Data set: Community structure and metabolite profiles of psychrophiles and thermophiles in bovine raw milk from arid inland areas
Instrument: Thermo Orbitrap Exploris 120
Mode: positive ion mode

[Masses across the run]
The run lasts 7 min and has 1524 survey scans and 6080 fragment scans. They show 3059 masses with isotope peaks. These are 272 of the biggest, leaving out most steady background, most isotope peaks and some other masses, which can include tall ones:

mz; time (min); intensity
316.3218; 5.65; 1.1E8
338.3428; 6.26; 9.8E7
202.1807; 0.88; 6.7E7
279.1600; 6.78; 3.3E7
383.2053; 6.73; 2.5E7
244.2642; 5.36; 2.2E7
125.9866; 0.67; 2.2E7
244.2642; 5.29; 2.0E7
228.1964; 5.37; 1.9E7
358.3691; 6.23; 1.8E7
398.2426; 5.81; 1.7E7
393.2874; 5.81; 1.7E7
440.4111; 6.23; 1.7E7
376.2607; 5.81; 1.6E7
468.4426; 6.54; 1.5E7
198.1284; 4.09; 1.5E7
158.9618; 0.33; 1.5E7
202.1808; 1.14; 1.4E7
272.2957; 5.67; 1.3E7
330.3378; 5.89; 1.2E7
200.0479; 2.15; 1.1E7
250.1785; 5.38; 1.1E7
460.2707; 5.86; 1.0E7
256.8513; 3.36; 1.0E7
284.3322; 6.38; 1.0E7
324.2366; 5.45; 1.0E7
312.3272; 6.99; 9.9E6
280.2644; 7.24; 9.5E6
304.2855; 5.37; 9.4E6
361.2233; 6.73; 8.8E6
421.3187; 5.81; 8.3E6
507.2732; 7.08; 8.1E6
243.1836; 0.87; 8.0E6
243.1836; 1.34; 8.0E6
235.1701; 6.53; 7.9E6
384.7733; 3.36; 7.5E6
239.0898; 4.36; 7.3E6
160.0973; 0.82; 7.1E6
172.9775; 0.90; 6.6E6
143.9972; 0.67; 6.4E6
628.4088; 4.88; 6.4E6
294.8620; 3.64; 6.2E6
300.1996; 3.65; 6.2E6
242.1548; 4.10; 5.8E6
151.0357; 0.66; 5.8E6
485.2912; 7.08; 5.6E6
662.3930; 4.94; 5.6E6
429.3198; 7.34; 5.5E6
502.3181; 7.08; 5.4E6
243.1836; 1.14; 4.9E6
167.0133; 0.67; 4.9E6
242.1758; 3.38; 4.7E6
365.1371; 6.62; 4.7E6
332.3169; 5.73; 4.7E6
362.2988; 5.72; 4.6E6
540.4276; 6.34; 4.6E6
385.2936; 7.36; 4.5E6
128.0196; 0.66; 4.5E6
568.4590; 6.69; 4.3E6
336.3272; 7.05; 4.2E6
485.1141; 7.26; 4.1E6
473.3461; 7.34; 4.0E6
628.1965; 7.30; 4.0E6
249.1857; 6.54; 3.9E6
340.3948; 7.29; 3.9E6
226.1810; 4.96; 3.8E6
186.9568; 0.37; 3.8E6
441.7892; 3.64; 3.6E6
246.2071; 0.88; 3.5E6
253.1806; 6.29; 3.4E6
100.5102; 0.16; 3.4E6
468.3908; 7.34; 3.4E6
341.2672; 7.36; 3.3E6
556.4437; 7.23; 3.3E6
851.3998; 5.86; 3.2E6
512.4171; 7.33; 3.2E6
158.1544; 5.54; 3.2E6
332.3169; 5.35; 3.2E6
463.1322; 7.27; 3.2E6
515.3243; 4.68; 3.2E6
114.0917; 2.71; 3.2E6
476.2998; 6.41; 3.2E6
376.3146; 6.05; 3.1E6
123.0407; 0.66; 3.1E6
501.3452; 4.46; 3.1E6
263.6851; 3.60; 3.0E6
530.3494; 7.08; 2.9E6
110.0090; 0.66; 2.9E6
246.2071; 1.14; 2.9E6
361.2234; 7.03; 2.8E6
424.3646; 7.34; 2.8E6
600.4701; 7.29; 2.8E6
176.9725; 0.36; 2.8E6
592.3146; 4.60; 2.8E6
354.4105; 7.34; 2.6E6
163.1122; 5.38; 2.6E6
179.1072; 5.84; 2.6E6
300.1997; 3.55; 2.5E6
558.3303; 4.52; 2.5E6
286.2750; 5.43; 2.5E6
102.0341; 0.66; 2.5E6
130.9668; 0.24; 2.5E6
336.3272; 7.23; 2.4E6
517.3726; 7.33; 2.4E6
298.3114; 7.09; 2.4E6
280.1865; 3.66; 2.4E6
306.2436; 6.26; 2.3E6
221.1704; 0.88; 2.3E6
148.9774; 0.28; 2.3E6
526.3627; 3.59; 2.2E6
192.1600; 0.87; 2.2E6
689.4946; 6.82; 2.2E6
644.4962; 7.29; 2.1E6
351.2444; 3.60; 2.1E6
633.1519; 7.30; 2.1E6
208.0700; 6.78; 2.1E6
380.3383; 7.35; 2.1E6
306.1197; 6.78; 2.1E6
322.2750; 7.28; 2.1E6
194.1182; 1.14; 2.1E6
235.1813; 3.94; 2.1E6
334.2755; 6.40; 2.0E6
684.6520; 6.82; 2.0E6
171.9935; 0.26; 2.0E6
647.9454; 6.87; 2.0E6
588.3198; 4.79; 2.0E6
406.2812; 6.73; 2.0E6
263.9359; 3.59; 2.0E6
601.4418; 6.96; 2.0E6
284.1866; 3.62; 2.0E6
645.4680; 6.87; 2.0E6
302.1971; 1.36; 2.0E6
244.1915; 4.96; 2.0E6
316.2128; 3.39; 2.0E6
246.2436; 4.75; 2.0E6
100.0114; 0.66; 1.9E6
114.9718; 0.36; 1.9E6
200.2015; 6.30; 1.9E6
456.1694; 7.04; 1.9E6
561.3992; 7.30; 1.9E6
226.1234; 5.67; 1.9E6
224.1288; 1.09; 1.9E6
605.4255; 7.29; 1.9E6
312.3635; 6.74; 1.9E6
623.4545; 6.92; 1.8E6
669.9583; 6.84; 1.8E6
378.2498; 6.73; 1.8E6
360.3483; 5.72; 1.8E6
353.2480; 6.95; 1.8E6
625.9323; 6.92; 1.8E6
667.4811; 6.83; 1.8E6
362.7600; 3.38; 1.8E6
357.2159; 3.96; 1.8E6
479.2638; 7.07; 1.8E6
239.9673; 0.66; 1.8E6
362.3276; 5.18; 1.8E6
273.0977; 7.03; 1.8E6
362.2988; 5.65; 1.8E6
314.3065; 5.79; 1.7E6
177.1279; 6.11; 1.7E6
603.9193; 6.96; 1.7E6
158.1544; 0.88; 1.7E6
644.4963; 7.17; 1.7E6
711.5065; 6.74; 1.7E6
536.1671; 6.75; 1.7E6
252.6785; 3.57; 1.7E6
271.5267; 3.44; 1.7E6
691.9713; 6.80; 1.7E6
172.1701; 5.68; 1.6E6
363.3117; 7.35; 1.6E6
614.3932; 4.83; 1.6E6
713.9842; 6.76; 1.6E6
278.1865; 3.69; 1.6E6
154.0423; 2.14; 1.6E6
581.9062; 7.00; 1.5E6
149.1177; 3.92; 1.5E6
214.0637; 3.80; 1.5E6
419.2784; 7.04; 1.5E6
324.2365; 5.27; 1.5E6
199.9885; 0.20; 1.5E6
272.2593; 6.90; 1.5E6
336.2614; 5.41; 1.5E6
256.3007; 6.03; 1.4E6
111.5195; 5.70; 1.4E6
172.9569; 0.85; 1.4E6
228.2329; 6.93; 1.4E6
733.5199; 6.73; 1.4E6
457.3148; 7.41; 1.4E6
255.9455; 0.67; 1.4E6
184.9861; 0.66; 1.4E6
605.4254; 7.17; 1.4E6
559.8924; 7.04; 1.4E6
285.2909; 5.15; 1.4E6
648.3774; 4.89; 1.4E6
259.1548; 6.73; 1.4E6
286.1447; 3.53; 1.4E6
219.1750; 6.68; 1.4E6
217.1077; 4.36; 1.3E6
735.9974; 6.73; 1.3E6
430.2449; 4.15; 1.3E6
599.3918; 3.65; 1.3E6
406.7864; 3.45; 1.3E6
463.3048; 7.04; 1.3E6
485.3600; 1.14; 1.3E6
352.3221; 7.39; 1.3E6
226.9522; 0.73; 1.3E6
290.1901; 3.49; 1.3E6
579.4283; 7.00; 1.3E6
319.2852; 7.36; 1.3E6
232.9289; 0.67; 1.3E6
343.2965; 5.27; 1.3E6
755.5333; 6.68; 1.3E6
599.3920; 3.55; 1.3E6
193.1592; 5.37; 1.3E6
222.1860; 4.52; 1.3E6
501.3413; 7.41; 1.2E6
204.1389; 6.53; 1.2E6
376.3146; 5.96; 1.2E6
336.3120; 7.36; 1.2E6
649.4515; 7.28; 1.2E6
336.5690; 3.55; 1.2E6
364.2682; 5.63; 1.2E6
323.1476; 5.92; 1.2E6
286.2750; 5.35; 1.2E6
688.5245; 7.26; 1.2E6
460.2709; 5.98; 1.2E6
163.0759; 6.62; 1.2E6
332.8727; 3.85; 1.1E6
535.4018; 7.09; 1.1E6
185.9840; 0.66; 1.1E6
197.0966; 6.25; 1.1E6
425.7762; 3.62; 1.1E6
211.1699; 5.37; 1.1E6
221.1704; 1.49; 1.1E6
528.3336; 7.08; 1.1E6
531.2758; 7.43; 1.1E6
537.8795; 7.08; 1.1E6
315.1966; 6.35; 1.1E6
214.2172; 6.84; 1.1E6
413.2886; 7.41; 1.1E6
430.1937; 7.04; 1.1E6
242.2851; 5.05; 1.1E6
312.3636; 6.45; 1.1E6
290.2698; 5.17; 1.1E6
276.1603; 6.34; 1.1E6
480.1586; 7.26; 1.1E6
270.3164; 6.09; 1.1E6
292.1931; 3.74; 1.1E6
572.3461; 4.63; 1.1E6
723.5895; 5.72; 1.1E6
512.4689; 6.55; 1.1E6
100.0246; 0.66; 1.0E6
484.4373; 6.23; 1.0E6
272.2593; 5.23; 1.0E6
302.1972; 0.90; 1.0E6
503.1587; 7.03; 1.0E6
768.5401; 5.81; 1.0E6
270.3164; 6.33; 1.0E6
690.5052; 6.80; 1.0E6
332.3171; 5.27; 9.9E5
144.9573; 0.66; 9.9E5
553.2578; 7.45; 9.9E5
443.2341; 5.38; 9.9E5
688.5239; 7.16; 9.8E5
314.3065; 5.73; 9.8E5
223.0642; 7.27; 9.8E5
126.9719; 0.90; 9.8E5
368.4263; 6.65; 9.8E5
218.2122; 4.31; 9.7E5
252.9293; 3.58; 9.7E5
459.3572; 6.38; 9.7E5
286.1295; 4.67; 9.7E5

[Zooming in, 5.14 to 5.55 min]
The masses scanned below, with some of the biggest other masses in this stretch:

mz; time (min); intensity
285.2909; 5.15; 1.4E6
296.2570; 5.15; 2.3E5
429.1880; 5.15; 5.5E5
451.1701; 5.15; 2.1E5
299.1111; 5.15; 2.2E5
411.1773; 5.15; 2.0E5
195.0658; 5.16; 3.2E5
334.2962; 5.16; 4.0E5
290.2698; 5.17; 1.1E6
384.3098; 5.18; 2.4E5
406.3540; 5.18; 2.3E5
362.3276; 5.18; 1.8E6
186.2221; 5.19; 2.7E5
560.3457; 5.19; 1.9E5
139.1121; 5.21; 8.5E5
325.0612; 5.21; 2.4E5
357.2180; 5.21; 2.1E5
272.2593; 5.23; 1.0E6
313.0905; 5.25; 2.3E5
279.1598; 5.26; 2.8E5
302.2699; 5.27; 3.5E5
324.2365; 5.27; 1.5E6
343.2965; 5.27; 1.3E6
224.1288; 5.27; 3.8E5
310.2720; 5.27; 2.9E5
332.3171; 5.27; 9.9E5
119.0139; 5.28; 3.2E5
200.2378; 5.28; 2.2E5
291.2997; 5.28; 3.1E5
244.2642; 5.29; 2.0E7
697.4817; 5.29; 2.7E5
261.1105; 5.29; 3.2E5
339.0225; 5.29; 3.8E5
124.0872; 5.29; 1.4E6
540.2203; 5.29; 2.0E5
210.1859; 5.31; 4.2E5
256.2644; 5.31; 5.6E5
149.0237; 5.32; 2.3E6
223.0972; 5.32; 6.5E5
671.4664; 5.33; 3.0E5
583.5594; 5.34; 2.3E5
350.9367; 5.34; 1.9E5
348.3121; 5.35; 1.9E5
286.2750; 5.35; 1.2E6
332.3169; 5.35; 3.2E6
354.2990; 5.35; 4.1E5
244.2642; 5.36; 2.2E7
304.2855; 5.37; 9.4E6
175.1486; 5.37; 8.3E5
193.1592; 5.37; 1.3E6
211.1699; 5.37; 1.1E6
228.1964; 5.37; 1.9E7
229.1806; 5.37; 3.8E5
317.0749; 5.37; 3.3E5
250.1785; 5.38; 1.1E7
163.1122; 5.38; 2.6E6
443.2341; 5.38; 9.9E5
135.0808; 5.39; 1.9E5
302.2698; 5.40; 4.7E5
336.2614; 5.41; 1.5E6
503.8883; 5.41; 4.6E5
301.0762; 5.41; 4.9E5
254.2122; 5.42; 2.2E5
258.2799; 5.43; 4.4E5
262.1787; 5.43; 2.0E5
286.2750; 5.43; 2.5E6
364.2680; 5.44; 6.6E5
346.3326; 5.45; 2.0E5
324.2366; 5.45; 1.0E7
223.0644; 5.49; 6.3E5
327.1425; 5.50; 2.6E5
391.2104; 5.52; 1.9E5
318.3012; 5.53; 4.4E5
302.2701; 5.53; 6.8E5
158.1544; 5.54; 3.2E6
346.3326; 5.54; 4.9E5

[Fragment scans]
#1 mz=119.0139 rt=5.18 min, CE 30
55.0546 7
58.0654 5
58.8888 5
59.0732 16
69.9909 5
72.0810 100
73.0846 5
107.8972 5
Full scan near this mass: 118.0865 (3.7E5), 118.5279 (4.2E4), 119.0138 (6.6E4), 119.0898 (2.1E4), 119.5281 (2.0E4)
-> Unassigned. The spectrum may be mixed.

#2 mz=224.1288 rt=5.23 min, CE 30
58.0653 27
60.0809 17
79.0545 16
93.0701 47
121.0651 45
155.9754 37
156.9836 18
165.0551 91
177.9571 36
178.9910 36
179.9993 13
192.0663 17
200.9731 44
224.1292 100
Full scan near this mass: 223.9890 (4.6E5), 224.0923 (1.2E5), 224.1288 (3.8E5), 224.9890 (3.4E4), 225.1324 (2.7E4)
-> Losses from the precursor: C3H9N to 165.0551. Ion formula probably C12H18NO3+. The spectrum may be mixed.

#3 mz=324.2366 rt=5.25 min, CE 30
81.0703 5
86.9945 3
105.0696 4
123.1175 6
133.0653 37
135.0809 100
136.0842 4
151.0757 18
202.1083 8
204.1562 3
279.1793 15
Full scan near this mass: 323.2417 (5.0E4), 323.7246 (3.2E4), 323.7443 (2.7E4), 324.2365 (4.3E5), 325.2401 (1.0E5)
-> Formula only (level 4): C19H33NOS, [M+H]+.

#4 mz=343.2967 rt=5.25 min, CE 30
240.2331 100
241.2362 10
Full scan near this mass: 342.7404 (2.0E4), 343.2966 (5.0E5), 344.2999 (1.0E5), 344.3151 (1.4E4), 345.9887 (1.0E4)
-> Composition C19H39N2O3+; not identified further. Likely class: Carboxylic acids and derivatives.

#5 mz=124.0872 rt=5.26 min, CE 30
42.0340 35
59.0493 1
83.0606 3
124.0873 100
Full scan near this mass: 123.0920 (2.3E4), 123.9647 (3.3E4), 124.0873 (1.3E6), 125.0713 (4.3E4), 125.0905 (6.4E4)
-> Ion C6H10N3+, likely [M+H]+ of C6H9N3; structure open.
Ranked candidates for C6H9N3 [M+H]+:
2,4,6-trimethyl-1,3,5-triazine, Cc1nc(C)nc(C)n1: 43%
3,3'-Iminobispropanenitrile, N#CCCNCCC#N: 10%
2,5-dimethylpyrimidin-4-amine, Cc1ncc(C)c(N)n1: 3%
not listed: 44%

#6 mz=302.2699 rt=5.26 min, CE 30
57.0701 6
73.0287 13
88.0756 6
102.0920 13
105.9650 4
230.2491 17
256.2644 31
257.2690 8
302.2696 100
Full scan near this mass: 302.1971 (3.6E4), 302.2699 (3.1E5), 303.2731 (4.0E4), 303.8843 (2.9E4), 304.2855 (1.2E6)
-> Assigned product ions: 256.2644 C16H34NO+, 230.2491 C14H32NO+. Ion C17H36NO3+, likely [M+H]+ of C17H35NO3; structure open.

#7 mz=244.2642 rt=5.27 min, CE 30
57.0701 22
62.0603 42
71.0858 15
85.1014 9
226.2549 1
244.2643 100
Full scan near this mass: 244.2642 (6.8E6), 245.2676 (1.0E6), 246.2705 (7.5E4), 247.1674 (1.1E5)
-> Ion C15H34NO+, likely [M+H]+ of C15H33NO; structure open.

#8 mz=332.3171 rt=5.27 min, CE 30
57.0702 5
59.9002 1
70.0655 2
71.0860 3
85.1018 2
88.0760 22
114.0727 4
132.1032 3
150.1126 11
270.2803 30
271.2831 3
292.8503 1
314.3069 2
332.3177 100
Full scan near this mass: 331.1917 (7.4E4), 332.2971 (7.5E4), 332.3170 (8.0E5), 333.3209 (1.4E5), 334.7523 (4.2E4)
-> Fragments: 270.2803 C17H36NO+, 150.1126 C6H16NO3+, 132.1032 C6H14NO2+, 88.0760 C4H10NO+, 71.0860 C5H11+, 57.0702 C4H9+. Ion C19H42NO3+, likely [M+H]+ of C19H41NO3; structure open.
Ranked candidates for C19H41NO3 [M+H]+:
CCCCCCCCCCCCCN(CCO)CCOCCO (in silico): 18%
not listed: 82%

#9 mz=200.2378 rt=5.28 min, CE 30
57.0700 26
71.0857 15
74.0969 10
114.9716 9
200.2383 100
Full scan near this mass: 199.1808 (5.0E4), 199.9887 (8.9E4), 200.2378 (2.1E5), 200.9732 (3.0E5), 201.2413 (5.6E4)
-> Composition C13H30N+; not identified further. Likely class: Organonitrogen compounds.

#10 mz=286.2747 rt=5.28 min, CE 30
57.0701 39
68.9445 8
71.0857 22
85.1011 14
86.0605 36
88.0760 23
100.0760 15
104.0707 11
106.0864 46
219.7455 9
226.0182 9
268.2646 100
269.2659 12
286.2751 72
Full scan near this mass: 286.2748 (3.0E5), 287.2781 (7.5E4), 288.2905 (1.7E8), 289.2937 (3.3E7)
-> Fragment formulas: 268.2646 C17H34NO+, 106.0864 C4H12NO2+, 88.0760 C4H10NO+, 86.0605 C4H8NO+, 71.0857 C5H11+, 57.0701 C4H9+. Composition C17H36NO2+; not identified further.

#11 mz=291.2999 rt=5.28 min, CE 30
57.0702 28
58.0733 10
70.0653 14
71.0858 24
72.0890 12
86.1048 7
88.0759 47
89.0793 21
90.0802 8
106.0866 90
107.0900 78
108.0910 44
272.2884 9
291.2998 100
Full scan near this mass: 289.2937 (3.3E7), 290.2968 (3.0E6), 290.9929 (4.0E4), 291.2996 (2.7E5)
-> Small ions: 106.0866 C4H12NO2+, 88.0759 C4H10NO+, 71.0858 C5H11+, 70.0653 C4H8N+, 57.0702 C4H9+. Commonly read as 70.0653 (proline immonium), though other structures fit.

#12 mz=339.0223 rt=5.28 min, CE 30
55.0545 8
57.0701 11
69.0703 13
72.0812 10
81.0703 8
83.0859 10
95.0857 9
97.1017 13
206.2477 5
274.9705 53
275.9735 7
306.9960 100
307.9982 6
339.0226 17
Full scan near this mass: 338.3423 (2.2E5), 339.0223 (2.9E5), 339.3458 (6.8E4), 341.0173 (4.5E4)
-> Losses from the precursor: CH4O to 306.9960. Small ions: 97.1017 C7H13+, 83.0859 C6H11+, 72.0812 C4H10N+, 69.0703 C5H9+, 57.0701 C4H9+. Formula candidates: C12H11N4O4S2+, score 0.24.

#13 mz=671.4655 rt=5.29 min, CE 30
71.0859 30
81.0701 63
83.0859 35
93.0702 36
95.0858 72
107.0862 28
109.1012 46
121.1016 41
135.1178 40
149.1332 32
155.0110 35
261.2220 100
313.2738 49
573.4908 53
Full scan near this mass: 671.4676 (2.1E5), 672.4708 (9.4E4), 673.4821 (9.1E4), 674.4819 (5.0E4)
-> Ion C37H68O8P+, likely [M+H]+ of C37H67O8P; structure open. Likely class: Glycerophospholipids.

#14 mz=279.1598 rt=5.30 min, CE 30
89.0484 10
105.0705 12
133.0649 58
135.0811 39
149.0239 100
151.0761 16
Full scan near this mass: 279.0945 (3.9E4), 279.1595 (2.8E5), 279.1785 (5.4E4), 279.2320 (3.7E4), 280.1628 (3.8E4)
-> Ion C16H23O4+, likely [M+H]+ of C16H22O4; structure open. Likely class: Benzene and substituted derivatives.

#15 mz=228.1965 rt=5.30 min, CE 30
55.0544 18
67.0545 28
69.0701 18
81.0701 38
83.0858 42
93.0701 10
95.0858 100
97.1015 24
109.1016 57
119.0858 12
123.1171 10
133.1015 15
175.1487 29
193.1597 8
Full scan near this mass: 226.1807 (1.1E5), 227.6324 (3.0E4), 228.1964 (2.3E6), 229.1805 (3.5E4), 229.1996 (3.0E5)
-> Assigned ions: 109.1016 C8H13+, 95.0858 C7H11+, 83.0858 C6H11+. Composition C13H26NO2+; not identified further. Likely class: Fatty Acyls.

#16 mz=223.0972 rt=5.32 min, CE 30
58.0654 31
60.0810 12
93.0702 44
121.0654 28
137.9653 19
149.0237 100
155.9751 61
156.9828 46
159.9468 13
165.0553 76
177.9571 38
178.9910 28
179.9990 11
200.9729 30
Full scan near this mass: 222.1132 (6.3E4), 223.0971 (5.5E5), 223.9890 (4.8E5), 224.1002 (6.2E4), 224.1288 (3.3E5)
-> Ion C12H15O4+, likely [M+H]+ of C12H14O4; structure open. Much of the strong signal is not assigned to this ion.

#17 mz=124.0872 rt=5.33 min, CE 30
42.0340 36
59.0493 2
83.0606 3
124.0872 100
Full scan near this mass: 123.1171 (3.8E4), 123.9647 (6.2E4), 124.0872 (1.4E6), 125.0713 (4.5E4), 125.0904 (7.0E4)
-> Fragment formulas: 83.0606 C4H7N2+, 42.0340 C2H4N+. Composition C6H10N3+; not identified further.

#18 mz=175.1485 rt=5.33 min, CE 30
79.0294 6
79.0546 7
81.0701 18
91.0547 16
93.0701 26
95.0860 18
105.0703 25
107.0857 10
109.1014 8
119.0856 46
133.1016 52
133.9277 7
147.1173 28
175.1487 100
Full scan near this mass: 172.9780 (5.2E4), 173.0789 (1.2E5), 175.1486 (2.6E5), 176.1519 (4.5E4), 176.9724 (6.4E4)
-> Appears at about the same time as scan 15, which has this ion among its fragments, so it may be a piece formed before the scan. From this scan alone: Peaks explained: 133.1016 C10H13+, 119.0856 C9H11+. Composition C13H19+; not identified further. Possibly formed in the source.

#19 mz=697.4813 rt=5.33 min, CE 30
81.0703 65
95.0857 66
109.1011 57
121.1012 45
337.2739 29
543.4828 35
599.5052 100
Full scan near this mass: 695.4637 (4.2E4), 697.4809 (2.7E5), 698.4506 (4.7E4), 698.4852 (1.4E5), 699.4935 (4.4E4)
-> Ion C39H70O8P+, likely [M+H]+ of C39H69O8P; structure open. Likely class: Glycerophospholipids.

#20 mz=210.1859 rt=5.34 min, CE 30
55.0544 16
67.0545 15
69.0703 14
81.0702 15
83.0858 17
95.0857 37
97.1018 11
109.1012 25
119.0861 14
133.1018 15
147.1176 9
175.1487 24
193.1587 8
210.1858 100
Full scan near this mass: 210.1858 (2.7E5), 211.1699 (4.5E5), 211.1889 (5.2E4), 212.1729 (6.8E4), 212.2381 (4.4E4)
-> Composition C13H24NO+; not identified further.

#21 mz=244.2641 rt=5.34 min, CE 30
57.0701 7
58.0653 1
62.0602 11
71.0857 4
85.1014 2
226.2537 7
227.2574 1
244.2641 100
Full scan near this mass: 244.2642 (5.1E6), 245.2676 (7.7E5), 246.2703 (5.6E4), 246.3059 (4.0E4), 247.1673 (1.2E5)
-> Composition C15H34NO+; not identified further.

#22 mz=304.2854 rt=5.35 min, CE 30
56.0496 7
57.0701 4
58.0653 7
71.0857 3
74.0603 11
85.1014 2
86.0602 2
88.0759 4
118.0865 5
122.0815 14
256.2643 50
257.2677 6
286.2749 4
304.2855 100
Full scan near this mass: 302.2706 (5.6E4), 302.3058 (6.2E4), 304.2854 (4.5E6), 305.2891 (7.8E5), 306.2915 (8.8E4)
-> Assigned product ions: 256.2643 C16H34NO+, 122.0815 C4H12NO3+, 118.0865 C5H12NO2+, 74.0603 C3H8NO+, 58.0653 C3H8N+, 56.0496 C3H6N+. Composition C17H38NO3+; not identified further. Likely class: Organonitrogen compounds.

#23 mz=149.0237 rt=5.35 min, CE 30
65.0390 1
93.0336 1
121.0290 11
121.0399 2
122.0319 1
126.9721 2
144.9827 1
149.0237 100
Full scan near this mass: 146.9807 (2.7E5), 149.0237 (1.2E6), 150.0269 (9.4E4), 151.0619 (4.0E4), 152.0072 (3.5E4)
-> Composition C8H5O3+; not identified further.

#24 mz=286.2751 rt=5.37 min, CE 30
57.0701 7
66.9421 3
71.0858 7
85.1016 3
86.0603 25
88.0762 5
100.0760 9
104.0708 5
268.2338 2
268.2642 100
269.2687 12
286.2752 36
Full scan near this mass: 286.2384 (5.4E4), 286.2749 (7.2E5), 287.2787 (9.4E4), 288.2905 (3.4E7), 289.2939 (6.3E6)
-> Ion C17H36NO2+, likely [M+H]+ of C17H35NO2; structure open.

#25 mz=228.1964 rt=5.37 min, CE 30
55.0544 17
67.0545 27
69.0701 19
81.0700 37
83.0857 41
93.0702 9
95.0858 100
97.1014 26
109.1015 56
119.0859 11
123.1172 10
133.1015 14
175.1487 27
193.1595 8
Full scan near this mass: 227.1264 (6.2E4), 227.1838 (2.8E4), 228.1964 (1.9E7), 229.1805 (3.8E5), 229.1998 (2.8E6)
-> Composition C13H26NO2+; not identified further. Likely class: Fatty Acyls.

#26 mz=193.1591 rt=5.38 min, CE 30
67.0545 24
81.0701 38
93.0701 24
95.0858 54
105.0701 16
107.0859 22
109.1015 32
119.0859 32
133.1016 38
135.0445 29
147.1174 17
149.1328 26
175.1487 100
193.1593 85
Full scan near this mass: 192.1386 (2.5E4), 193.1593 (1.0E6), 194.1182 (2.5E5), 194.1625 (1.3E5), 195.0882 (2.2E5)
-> Peaks explained: 175.1487 C13H19+, 133.1016 C10H13+, 95.0858 C7H11+, 81.0701 C6H9+. Composition C13H21O+; not identified further. Possibly formed in the source.

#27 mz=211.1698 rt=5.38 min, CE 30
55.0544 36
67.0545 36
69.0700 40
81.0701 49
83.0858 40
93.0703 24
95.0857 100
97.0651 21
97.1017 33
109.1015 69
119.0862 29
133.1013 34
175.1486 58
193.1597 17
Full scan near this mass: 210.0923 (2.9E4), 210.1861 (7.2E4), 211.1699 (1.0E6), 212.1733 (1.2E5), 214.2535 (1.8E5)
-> Peaks explained: 175.1486 C13H19+, 109.1015 C8H13+, 95.0857 C7H11+, 83.0858 C6H11+, 81.0701 C6H9+, 69.0700 C5H9+. Composition C13H23O2+; not identified further.

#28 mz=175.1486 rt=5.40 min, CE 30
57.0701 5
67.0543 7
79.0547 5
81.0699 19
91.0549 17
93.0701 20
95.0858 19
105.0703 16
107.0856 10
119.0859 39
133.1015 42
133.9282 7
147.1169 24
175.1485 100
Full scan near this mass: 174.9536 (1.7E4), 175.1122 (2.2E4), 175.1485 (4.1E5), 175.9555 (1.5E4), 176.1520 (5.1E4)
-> Comes out with scan 15, whose fragments include this mass, so it may be a piece broken off in the ion source. Going by this scan only: Composition C13H19+; not identified further. Possibly formed in the source.

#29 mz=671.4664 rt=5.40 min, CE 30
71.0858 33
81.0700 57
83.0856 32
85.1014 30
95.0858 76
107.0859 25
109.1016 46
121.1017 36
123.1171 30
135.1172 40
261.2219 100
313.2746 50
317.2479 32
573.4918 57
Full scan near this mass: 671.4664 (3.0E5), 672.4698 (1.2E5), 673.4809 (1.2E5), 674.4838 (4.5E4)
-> Ion C37H68O8P+, likely [M+H]+ of C37H67O8P; structure open. Likely class: Glycerophospholipids.

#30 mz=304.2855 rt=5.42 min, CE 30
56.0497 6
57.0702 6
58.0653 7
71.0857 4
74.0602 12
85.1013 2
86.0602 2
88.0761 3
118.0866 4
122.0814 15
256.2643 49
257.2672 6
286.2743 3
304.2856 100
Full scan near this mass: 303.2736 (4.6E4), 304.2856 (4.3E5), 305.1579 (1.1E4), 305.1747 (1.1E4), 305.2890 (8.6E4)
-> Composition C17H38NO3+; not identified further. Likely class: Organonitrogen compounds.

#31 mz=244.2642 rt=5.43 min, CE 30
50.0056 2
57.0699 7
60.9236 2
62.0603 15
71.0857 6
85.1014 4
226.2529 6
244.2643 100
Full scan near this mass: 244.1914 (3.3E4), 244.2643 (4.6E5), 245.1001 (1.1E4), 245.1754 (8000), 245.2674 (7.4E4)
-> Fragment formulas: 226.2529 C15H32N+, 71.0857 C5H11+, 62.0603 C2H8NO+, 57.0699 C4H9+. Composition C15H34NO+; not identified further.

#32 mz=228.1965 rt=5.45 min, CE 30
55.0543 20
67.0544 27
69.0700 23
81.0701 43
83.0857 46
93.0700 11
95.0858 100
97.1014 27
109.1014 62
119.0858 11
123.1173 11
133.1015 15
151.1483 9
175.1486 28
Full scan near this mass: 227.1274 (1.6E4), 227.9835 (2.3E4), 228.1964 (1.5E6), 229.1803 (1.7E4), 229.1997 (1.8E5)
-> Assigned product ions: 109.1014 C8H13+, 95.0858 C7H11+, 83.0857 C6H11+. Composition C13H26NO2+; not identified further. Likely class: Fatty Acyls.

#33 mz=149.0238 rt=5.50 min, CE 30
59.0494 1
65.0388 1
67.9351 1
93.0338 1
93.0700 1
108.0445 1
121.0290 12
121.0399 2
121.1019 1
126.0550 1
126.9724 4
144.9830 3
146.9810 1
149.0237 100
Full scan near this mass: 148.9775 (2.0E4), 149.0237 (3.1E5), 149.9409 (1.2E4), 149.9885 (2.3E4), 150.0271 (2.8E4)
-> Fragments: 121.0290 C7H5O2+, 93.0338 C6H5O+. Composition C8H5O3+; not identified further.

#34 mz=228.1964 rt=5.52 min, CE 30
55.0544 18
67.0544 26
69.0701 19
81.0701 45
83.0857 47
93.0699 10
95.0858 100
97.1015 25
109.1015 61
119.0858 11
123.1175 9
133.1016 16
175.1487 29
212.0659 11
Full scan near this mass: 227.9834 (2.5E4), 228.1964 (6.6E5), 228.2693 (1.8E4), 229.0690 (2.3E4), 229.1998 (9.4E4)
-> Fragment formulas: 175.1487 C13H19+, 109.1015 C8H13+, 95.0858 C7H11+, 83.0857 C6H11+, 81.0701 C6H9+, 67.0544 C5H7+. Composition C13H26NO2+; not identified further. Likely class: Fatty Acyls.

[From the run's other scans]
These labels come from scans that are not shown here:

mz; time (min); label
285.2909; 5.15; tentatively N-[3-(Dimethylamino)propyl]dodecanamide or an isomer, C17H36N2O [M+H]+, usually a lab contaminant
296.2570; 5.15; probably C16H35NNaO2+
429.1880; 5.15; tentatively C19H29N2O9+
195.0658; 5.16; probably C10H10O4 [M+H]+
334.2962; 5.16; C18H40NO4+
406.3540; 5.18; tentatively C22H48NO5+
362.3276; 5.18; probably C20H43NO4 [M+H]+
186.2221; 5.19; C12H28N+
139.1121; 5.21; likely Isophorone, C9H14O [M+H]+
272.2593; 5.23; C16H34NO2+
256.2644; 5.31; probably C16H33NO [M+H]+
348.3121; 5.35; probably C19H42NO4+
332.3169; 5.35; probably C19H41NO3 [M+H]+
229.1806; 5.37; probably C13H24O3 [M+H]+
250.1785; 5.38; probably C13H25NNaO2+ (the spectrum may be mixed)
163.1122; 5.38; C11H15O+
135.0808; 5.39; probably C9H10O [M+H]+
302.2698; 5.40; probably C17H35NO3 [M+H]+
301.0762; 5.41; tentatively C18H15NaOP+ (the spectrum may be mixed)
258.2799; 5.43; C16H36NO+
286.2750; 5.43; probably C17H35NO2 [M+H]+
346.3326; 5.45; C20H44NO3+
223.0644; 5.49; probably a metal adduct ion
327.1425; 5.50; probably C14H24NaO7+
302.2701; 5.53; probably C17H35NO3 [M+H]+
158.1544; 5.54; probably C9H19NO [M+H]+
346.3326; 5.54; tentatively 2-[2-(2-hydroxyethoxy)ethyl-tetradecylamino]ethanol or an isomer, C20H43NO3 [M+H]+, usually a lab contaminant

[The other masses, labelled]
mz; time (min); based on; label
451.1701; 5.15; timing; probably [M+Na]+ of the molecule that gives 429.1880 (tentatively C19H28N2O9)
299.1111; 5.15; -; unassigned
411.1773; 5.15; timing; probably [M+H-H2O]+ of the molecule that gives 429.1880 (tentatively C19H28N2O9)
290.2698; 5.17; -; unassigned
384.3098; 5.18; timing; probably [M+Na]+ of the molecule that gives 362.3276 (C20H43NO4)
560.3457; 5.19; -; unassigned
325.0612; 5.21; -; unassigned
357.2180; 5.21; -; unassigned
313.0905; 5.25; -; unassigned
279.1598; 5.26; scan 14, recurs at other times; probably C16H22O4 [M+H]+ (perhaps background, or a peak's tail)
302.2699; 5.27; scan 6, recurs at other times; probably C17H35NO3 [M+H]+ (perhaps background, or a peak's tail)
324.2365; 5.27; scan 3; probably C19H33NOS [M+H]+
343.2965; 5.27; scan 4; C19H39N2O3+
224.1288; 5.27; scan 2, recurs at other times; tentatively C12H18NO3+ (the spectrum may be mixed) (perhaps background, or a peak's tail)
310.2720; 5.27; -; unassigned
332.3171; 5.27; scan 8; probably C19H41NO3 [M+H]+
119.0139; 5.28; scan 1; unassigned
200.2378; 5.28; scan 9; C13H30N+
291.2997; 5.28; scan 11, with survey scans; probably an isotope peak of 288.2905
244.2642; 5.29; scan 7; probably C15H33NO [M+H]+
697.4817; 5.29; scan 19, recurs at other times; probably C39H69O8P [M+H]+ (perhaps background, or a peak's tail)
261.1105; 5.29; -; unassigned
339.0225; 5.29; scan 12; unassigned
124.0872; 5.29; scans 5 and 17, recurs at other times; probably C6H9N3 [M+H]+ (perhaps background, or a peak's tail)
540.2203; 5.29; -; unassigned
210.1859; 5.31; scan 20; C13H24NO+
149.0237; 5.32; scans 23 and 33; C8H5O3+
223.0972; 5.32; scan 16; probably C12H14O4 [M+H]+ (the spectrum may be mixed)
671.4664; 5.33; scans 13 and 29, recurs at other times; probably C37H67O8P [M+H]+ (perhaps background, or a peak's tail)
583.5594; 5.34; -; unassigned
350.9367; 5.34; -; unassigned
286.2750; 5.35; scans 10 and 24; probably C17H35NO2 [M+H]+
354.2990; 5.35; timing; probably [M+Na]+ of the molecule that gives 332.3169 (C19H41NO3)
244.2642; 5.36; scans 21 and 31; C15H34NO+
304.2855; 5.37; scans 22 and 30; C17H38NO3+
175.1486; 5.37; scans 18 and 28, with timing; C13H19+, probably an in-source fragment of the molecule that gives 228.1964 (C13H26NO2+)
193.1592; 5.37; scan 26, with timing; probably [M+H-2H2O]+ of the molecule that gives 229.1806 (C13H24O3)
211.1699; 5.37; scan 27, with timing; probably [M+H-H2O]+ of the molecule that gives 229.1806 (C13H24O3)
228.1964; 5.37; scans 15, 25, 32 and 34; C13H26NO2+
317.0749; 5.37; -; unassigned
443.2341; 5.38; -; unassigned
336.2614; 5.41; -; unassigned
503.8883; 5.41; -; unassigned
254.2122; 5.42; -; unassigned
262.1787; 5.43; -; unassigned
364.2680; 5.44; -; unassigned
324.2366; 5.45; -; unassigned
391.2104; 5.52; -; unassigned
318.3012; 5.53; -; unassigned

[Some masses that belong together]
- At 5.15 min, 3 masses probably come from one molecule, C19H28N2O9: 429.1880 [M+H]+, 451.1701 [M+Na]+ and 411.1773 [M+H-H2O]+.
- At 5.18 min, 2 masses probably come from one molecule, C20H43NO4: 362.3276 [M+H]+ and 384.3098 [M+Na]+.
- At 5.35 min, 2 masses probably come from one molecule, C19H41NO3: 332.3169 [M+H]+ and 354.2990 [M+Na]+.
- At 5.37 min, 3 masses probably come from one molecule, C13H24O3: 229.1806 [M+H]+, 211.1699 [M+H-H2O]+ and 193.1592 [M+H-2H2O]+.